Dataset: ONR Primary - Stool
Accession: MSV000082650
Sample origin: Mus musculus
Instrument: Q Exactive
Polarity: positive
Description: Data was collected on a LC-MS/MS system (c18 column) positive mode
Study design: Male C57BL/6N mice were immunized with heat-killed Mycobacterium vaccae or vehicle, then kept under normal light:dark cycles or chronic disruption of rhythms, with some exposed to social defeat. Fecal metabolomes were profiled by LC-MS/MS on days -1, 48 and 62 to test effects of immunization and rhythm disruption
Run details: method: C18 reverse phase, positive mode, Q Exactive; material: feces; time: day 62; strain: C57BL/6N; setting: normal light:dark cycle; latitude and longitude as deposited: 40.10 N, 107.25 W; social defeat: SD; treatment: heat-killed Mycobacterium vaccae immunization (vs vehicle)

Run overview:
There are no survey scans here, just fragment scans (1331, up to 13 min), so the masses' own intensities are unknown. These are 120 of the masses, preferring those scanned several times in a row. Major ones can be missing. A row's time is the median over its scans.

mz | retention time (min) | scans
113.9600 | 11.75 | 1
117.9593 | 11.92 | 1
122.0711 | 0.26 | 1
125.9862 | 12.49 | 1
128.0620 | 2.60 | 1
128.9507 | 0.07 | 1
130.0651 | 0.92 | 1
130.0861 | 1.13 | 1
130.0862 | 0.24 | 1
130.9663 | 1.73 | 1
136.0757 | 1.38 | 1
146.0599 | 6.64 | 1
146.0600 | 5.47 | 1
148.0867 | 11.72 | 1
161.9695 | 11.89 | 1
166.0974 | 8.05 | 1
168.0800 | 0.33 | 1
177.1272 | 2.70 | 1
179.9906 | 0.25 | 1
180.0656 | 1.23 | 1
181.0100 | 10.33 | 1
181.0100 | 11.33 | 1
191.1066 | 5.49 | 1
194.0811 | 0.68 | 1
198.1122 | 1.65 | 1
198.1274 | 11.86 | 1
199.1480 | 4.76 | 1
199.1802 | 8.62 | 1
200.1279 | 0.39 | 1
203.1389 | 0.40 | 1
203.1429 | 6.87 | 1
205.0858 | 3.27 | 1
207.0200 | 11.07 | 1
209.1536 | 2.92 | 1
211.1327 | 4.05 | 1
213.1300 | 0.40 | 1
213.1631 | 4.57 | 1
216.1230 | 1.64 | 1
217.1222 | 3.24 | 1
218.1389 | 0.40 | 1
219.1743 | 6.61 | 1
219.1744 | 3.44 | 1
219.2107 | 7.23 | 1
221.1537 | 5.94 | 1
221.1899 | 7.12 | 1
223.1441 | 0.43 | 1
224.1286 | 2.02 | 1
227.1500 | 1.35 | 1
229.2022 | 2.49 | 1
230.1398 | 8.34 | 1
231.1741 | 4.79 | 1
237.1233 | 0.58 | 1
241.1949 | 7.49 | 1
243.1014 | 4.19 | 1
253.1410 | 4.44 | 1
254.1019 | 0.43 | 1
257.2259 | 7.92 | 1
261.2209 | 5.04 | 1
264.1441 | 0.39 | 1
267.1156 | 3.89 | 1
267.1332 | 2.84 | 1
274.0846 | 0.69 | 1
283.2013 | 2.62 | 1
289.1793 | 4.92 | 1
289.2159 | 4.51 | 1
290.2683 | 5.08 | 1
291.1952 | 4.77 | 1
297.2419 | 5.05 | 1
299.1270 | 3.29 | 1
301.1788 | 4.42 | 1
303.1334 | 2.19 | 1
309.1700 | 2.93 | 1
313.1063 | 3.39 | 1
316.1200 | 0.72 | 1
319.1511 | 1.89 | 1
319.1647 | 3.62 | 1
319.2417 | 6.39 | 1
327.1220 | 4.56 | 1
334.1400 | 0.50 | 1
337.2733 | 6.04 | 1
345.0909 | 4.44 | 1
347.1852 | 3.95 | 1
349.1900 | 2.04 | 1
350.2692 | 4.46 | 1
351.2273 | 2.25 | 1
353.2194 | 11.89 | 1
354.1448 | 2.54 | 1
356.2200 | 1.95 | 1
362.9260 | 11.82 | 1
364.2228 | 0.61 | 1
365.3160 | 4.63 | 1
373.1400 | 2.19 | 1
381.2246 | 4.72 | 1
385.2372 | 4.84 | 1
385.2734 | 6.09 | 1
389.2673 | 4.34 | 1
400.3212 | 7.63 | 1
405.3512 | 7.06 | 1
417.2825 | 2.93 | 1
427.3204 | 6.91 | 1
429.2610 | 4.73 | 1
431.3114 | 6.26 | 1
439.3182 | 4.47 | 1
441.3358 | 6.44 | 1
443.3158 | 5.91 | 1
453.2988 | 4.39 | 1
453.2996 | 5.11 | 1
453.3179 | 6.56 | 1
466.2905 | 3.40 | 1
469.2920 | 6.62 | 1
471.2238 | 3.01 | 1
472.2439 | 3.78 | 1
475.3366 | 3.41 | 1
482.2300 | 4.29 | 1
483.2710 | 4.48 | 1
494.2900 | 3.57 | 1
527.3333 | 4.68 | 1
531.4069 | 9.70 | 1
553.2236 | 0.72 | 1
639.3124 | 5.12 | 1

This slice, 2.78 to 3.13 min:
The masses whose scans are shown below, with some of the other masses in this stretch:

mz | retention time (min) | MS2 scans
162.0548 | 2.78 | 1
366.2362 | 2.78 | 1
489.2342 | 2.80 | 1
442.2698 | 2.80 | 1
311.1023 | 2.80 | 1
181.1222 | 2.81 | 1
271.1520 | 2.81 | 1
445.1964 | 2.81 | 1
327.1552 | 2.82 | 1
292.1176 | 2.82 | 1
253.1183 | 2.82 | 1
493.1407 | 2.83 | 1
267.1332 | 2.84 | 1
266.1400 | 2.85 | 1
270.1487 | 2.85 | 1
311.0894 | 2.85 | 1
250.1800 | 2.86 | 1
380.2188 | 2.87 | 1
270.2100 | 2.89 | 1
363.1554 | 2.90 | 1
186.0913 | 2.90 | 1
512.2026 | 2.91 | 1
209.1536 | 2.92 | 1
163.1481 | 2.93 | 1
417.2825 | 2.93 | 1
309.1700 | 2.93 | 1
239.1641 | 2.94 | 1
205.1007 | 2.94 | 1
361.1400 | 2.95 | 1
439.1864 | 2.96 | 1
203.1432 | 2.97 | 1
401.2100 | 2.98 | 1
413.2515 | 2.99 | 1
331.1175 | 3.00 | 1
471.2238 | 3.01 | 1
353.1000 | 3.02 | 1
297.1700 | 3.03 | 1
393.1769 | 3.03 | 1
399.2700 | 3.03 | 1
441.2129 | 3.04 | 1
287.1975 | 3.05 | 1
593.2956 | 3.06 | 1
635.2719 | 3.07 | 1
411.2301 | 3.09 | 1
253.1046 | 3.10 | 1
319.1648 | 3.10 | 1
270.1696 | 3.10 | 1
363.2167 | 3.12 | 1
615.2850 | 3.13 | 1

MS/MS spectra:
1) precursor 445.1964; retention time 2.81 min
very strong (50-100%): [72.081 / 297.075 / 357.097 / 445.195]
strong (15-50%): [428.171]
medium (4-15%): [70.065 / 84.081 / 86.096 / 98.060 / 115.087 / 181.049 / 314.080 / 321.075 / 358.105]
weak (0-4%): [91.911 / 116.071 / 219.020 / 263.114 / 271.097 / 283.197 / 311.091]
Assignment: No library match. Tentative formulas, best first: C23H29N2O7+, score 0.88. Assuming C23H29N2O7+: peaks explained: 428.171 C23H26NO7+, 357.097 C19H17O7+, 297.075 C17H13O5+, 181.049 C9H9O4+, 115.087 C5H11N2O+, 98.060 C5H8NO+, 86.096 C5H12N+, 84.081 C5H10N+, 72.081 C4H10N+, 70.065 C4H8N+. Losses from the precursor: NH3 to 428.171.

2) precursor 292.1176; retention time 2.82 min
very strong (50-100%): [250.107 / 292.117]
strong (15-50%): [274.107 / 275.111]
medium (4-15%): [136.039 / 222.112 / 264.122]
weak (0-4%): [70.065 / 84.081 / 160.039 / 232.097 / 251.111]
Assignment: Ion formula C15H18NO5+; adduct and structure open. Estimated probability 0.98.
Annotated peaks:
- m/z 292.117 C15H18NO5+ precursor
- m/z 274.107 C15H16NO4+ (H2O lost)
- m/z 264.122 C14H18NO4+ (CO lost)
- m/z 250.107 C13H16NO4+ (C2H2O lost)
- m/z 222.112 C12H16NO3+ (C3H2O2 lost)
- m/z 160.039 C9H6NO2+
- m/z 136.039 C7H6NO2+

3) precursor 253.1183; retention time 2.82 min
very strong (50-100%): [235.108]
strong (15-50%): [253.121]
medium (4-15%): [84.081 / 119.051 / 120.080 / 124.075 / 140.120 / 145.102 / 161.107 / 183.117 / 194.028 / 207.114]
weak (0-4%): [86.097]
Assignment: Ion C12H17N2O4+, likely [M+H]+ of C12H16N2O4; structure open. Estimated probability 0.92.
Annotated peaks:
- m/z 253.121 C12H17N2O4+ precursor
- m/z 235.108 C12H15N2O3+ (H2O lost)
- m/z 207.114 C11H15N2O2+ (CH2O2 lost)
- m/z 161.107 C10H13N2+ (C2H4O4 lost)
- m/z 145.102 C11H13+
- m/z 124.075 C7H10NO+
- m/z 120.080 C8H10N+
- m/z 84.081 C5H10N+
Ranked candidates for C12H16N2O4 [M+H]+:
- 3-ethyl-2,5-pyrazinedipropanoic acid, CCc1nc(CCC(=O)O)cnc1CCC(=O)O: 32%
- Cc1nc(CCC(=O)O)c(C)nc1CCC(=O)O: 13%
- OCC1Cc2nc3c(nc2CO1)C(CO)OCC3: 5%
- other: 50%

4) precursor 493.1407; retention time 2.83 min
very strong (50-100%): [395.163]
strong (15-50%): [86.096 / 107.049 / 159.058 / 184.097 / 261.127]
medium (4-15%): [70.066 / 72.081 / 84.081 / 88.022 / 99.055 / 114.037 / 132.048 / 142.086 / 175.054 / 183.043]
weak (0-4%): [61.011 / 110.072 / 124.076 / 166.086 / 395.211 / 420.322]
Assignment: Ion C19H30N2O9PS+, likely [M+H]+ of C19H29N2O9PS; structure open. Estimated probability 0.89. Class: Carboxylic acids and derivatives.
Annotated peaks:
- m/z 395.163 C19H27N2O5S+ (H3PO4 lost)
- m/z 184.097 C9H14NO3+
- m/z 159.058 C6H11N2OS+
- m/z 142.086 C7H12NO2+
- m/z 132.048 C5H10NOS+
- m/z 114.037 C5H8NS+
- m/z 107.049 C7H7O+
- m/z 99.055 C4H7N2O+
- m/z 88.022 C3H6NS+
- m/z 86.096 C5H12N+
- m/z 84.081 C5H10N+
- m/z 72.081 C4H10N+
- m/z 70.066 C4H8N+
Ranked candidates for C19H29N2O9PS [M+H]+:
- CC(C)(COP(=O)(O)O)C(O)C(=O)NCCC(=O)NCCSC(=O)Cc1ccc(O)cc1 (in silico): 19%
- other: 81%

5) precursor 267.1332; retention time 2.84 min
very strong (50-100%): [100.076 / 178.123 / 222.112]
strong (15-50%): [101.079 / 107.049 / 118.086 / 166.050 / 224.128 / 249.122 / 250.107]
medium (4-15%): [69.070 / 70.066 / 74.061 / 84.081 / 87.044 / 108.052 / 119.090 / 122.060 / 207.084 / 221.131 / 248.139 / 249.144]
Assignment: Ion formula C13H19N2O4+; adduct and structure open. Estimated probability 0.97.
Annotated peaks:
- m/z 250.107 C13H16NO4+ (NH3 lost)
- m/z 249.122 C13H17N2O3+ (H2O lost)
- m/z 224.128 C12H18NO3+ (HNCO lost)
- m/z 222.112 C12H16NO3+ (CH3NO lost)
- m/z 178.123 C11H16NO+ (C2H3NO3 lost)
- m/z 166.050 C8H8NO3+
- m/z 122.060 C7H8NO+
- m/z 118.086 C5H12NO2+
- m/z 107.049 C7H7O+
- m/z 100.076 C5H10NO+
- m/z 87.044 C4H7O2+
- m/z 84.081 C5H10N+
- m/z 74.061 C3H8NO+
- m/z 70.066 C4H8N+
- m/z 69.070 C5H9+

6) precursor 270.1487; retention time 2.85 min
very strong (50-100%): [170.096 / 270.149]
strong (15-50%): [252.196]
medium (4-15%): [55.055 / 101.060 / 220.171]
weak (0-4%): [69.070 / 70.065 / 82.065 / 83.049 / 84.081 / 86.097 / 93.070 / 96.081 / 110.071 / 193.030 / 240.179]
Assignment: Tentative composition C17H20NO2+. Estimated probability 0.82.
Annotated peaks:
- m/z 270.149 C17H20NO2+ precursor
- m/z 170.096 C12H12N+
- m/z 101.060 C5H9O2+
- m/z 86.097 C5H12N+
- m/z 84.081 C5H10N+
- m/z 83.049 C5H7O+
- m/z 82.065 C5H8N+
- m/z 70.065 C4H8N+
- m/z 55.055 C4H7+
Ranked candidates for C17H20NO2 [M]+:
- O=C(O)CCCC[n+]1ccc(Cc2ccccc2)cc1 (in silico): 8%
- O=C(O)CCCC[n+]1cccc(Cc2ccccc2)c1 (in silico): 7%
- other: 85%

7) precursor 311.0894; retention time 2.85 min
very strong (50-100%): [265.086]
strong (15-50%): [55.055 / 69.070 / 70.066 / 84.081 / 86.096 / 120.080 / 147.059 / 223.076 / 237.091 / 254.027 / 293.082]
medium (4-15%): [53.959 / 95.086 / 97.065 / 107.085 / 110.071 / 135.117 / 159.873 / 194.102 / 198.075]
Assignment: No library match. No formula scored well. By mass alone: 120.080 C8H10N+, 110.071 C5H8N3+, 107.085 C8H11+, 97.065 C6H9O+, 95.086 C7H11+, 86.096 C5H12N+, 84.081 C5H10N+, 70.066 C4H8N+, 69.070 C5H9+, 55.055 C4H7+.

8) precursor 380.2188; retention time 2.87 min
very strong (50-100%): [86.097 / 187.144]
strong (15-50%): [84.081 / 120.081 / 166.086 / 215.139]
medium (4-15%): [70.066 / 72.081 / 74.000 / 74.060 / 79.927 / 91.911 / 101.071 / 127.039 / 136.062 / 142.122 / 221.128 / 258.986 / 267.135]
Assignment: [M+H]+ of C19H29N3O5; a weak lead is Thr-Ile-Phe, CCC(C)C(NC(=O)C(N)C(C)O)C(=O)NC(Cc1ccccc1)C(=O)O or something close to it. Estimated probability 0.52. Class: Polypeptides.
Annotated peaks:
- m/z 267.135 C13H19N2O4+
- m/z 221.128 C12H17N2O2+
- m/z 215.139 C10H19N2O3+
- m/z 187.144 C9H19N2O2+
- m/z 166.086 C9H12NO2+
- m/z 142.122 C8H16NO+
- m/z 127.039 C6H7O3+
- m/z 120.081 C8H10N+
- m/z 101.071 C4H9N2O+
- m/z 86.097 C5H12N+
- m/z 84.081 C5H10N+
- m/z 74.060 C3H8NO+
- m/z 72.081 C4H10N+
- m/z 70.066 C4H8N+
Ranked candidates for C19H29N3O5 [M+H]+:
- Thr-Ile-Phe, CCC(C)C(NC(=O)C(N)C(C)O)C(=O)NC(Cc1ccccc1)C(=O)O: 44%
- Thr-Leu-Phe, CC(C)CC(NC(=O)C(N)C(C)O)C(=O)NC(Cc1ccccc1)C(=O)O: 7%
- other: 49%

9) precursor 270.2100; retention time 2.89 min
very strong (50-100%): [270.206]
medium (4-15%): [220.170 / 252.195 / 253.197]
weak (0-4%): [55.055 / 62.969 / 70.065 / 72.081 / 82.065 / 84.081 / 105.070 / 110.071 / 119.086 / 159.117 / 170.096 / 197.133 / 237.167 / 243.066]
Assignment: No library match. No formula scored well. By mass alone: 70.065 C4H8N+, 55.055 C4H7+.

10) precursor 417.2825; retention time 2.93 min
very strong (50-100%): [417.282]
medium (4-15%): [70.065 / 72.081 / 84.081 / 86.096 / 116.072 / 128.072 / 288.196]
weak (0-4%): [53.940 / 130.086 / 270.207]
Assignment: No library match. No formula scored well. By mass alone: 130.086 C6H12NO2+, 86.096 C5H12N+, 84.081 C5H10N+, 72.081 C4H10N+, 70.065 C4H8N+.

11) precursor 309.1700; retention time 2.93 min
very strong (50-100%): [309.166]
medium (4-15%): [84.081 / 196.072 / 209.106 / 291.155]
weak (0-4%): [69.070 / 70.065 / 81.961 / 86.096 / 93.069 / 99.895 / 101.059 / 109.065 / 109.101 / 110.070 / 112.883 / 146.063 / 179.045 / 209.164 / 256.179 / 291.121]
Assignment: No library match. No formula scored well. By mass alone: 109.101 C8H13+, 109.065 C7H9O+, 93.069 C7H9+, 86.096 C5H12N+, 84.081 C5H10N+, 70.065 C4H8N+, 69.070 C5H9+.

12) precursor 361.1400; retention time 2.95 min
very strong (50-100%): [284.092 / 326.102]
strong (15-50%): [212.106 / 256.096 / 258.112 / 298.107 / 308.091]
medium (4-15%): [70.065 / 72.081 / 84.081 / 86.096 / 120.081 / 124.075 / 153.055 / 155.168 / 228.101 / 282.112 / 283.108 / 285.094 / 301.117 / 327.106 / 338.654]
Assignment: Tentative composition C18H21N2O6+. The call may need more than this one scan. Estimated probability 0.54.
Annotated peaks:
- m/z 326.102 C18H16NO5+ (H2O + NH3 lost)
- m/z 308.091 C18H14NO4+ (2 H2O + NH3 lost)
- m/z 301.117 C16H17N2O4+ (C2H4O2 lost)
- m/z 298.107 C17H16NO4+ (CH5NO2 lost)
- m/z 284.092 C16H14NO4+ (C2H7NO2 lost)
- m/z 283.108 C16H15N2O3+ (C2H6O3 lost)
- m/z 282.112 C17H16NO3+ (CH5NO3 lost)
- m/z 258.112 C15H16NO3+
- m/z 256.096 C15H14NO3+
- m/z 228.101 C14H14NO2+
- m/z 212.106 C14H14NO+
- m/z 153.055 C8H9O3+
- m/z 124.075 C7H10NO+
- m/z 120.081 C8H10N+
- m/z 86.096 C5H12N+
- m/z 84.081 C5H10N+
- m/z 72.081 C4H10N+
- m/z 70.065 C4H8N+

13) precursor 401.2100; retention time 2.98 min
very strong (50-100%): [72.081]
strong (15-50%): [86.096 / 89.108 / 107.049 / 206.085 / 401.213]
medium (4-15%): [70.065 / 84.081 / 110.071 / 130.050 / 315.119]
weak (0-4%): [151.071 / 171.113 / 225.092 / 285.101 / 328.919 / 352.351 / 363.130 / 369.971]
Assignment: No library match. Tentative formulas, best first: C19H33N2O5S+, score 0.33. By mass alone: 130.050 C5H8NO3+, 107.049 C7H7O+, 89.108 C4H13N2+, 86.096 C5H12N+, 72.081 C4H10N+, 70.065 C4H8N+.

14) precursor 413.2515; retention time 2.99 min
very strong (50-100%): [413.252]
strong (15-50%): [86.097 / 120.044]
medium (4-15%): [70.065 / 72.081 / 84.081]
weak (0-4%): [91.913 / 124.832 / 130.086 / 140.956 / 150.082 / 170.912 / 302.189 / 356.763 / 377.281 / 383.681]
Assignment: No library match. No formula scored well. By mass alone: 86.097 C5H12N+, 84.081 C5H10N+, 72.081 C4H10N+, 70.065 C4H8N+.

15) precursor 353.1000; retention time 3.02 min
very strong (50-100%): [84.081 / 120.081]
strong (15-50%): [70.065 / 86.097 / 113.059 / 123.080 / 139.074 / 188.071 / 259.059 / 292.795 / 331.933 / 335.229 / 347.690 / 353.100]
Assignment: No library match. No formula scored well. By mass alone: 120.081 C8H10N+, 86.097 C5H12N+, 84.081 C5H10N+, 70.065 C4H8N+.

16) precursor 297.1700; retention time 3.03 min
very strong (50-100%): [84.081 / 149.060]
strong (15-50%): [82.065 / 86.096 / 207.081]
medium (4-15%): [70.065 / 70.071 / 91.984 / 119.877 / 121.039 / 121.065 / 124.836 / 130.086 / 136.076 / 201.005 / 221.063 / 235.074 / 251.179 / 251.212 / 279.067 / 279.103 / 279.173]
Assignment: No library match. No formula scored well. By mass alone: 136.076 C8H10NO+, 130.086 C6H12NO2+, 121.065 C8H9O+, 86.096 C5H12N+, 84.081 C5H10N+, 82.065 C5H8N+, 70.065 C4H8N+.

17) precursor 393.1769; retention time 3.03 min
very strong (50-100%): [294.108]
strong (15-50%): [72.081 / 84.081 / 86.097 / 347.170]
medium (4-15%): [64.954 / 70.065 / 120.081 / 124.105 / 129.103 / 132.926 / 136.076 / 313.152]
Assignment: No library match. Tentative formulas, best first: C18H25N4O6+, score 0.42. By mass alone: 136.076 C8H10NO+, 129.103 C6H13N2O+, 120.081 C8H10N+, 86.097 C5H12N+, 84.081 C5H10N+, 72.081 C4H10N+, 70.065 C4H8N+.

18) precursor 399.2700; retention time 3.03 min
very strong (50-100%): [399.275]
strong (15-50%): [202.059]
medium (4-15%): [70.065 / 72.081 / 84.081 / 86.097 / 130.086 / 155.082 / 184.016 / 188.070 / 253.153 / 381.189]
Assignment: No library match. No formula scored well. By mass alone: 155.082 C7H11N2O2+, 130.086 C6H12NO2+, 86.097 C5H12N+, 84.081 C5H10N+, 72.081 C4H10N+, 70.065 C4H8N+.

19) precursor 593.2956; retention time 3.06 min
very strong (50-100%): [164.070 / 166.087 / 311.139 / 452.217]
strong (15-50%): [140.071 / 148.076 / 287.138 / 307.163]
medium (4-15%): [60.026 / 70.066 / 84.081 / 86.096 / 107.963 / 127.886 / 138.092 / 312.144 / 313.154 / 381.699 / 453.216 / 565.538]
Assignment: Ion C32H41N4O7+, likely [M+H]+ of C32H40N4O7; structure open. Estimated probability 0.87. Class: Tetrapyrroles and derivatives.
Annotated peaks:
- m/z 453.216 C29H29N2O3+
- m/z 452.217 C25H30N3O5+
- m/z 313.154 C18H21N2O3+
- m/z 311.139 C18H19N2O3+
- m/z 287.138 C16H19N2O3+
- m/z 166.087 C9H12NO2+
- m/z 164.070 C9H10NO2+
- m/z 148.076 C9H10NO+
- m/z 140.071 C7H10NO2+
- m/z 138.092 C8H12NO+
- m/z 86.096 C5H12N+
- m/z 84.081 C5H10N+
- m/z 70.066 C4H8N+

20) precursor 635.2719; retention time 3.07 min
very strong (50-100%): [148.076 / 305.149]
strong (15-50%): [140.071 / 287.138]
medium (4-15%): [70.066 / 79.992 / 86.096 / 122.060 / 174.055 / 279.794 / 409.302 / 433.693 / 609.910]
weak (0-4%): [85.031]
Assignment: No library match. No formula scored well. By mass alone: 140.071 C7H10NO2+, 122.060 C7H8NO+, 86.096 C5H12N+, 70.066 C4H8N+.

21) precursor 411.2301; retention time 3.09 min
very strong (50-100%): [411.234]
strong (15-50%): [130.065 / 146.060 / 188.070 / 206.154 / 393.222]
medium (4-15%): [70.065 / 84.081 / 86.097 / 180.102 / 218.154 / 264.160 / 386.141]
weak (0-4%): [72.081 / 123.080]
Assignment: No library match. Tentative formulas, best first: C21H35N2O4S+, score 0.73. If right, neutral C21H34N2O4S, [M+H]+. Assuming C21H35N2O4S+: fragments: 393.222 C21H33N2O3S+, 264.160 C15H22NO3+, 218.154 C14H20NO+, 206.154 C13H20NO+, 188.070 C11H10NO2+, 180.102 C10H14NO2+, 146.060 C9H8NO+, 130.065 C9H8N+, 123.080 C8H11O+, 86.097 C5H12N+, 84.081 C5H10N+, 72.081 C4H10N+, 70.065 C4H8N+.

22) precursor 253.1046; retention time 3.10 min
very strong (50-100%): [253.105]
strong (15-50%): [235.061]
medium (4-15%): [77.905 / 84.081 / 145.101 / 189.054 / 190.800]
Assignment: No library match. No formula scored well. By mass alone: 84.081 C5H10N+.

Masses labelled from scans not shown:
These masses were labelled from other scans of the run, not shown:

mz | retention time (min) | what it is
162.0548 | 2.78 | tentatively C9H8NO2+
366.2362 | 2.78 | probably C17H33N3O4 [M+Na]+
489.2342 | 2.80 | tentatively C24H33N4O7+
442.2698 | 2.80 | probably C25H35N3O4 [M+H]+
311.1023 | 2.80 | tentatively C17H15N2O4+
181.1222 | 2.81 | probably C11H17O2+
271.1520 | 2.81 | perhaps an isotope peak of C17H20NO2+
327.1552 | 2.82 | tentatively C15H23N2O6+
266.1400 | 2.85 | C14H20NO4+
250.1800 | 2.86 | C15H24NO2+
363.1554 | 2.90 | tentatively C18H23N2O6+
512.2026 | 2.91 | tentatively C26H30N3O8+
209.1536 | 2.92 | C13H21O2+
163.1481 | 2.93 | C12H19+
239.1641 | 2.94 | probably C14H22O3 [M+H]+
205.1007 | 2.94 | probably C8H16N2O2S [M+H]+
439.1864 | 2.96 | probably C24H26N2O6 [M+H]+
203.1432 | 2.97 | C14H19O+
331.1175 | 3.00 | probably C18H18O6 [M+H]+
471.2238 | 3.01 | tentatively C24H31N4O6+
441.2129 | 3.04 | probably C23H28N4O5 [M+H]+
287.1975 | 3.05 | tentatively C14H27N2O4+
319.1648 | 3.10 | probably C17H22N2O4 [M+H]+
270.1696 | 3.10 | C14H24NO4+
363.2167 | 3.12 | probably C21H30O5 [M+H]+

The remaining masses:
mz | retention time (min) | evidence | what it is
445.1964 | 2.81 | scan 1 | no label
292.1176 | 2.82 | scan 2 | C15H18NO5+
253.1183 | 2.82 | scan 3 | probably C12H16N2O4 [M+H]+
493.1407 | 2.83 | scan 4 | probably C19H29N2O9PS [M+H]+
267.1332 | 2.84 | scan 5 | C13H19N2O4+
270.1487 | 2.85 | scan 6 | tentatively C17H20NO2+
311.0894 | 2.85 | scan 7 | no label
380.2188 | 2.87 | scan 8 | tentatively Thr-Ile-Phe or an isomer, C19H29N3O5 [M+H]+
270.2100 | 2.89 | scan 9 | no label
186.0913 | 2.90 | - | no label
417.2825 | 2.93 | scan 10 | no label
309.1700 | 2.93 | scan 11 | no label
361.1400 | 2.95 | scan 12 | tentatively C18H21N2O6+
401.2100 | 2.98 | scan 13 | no label
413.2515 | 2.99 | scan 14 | no label
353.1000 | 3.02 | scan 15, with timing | probably [M+Na]+ of the molecule that gives 331.1175 (C18H18O6)
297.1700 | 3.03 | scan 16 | no label
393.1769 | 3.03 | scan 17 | no label
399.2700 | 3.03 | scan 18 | no label
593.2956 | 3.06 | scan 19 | probably C32H40N4O7 [M+H]+
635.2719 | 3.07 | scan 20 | no label
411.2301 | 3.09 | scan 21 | no label
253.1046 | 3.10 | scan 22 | no label
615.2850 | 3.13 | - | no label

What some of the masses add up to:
- At 3.00 min, 2 masses probably come from one molecule, C18H18O6: 331.1175 [M+H]+ and 353.1000 [M+Na]+.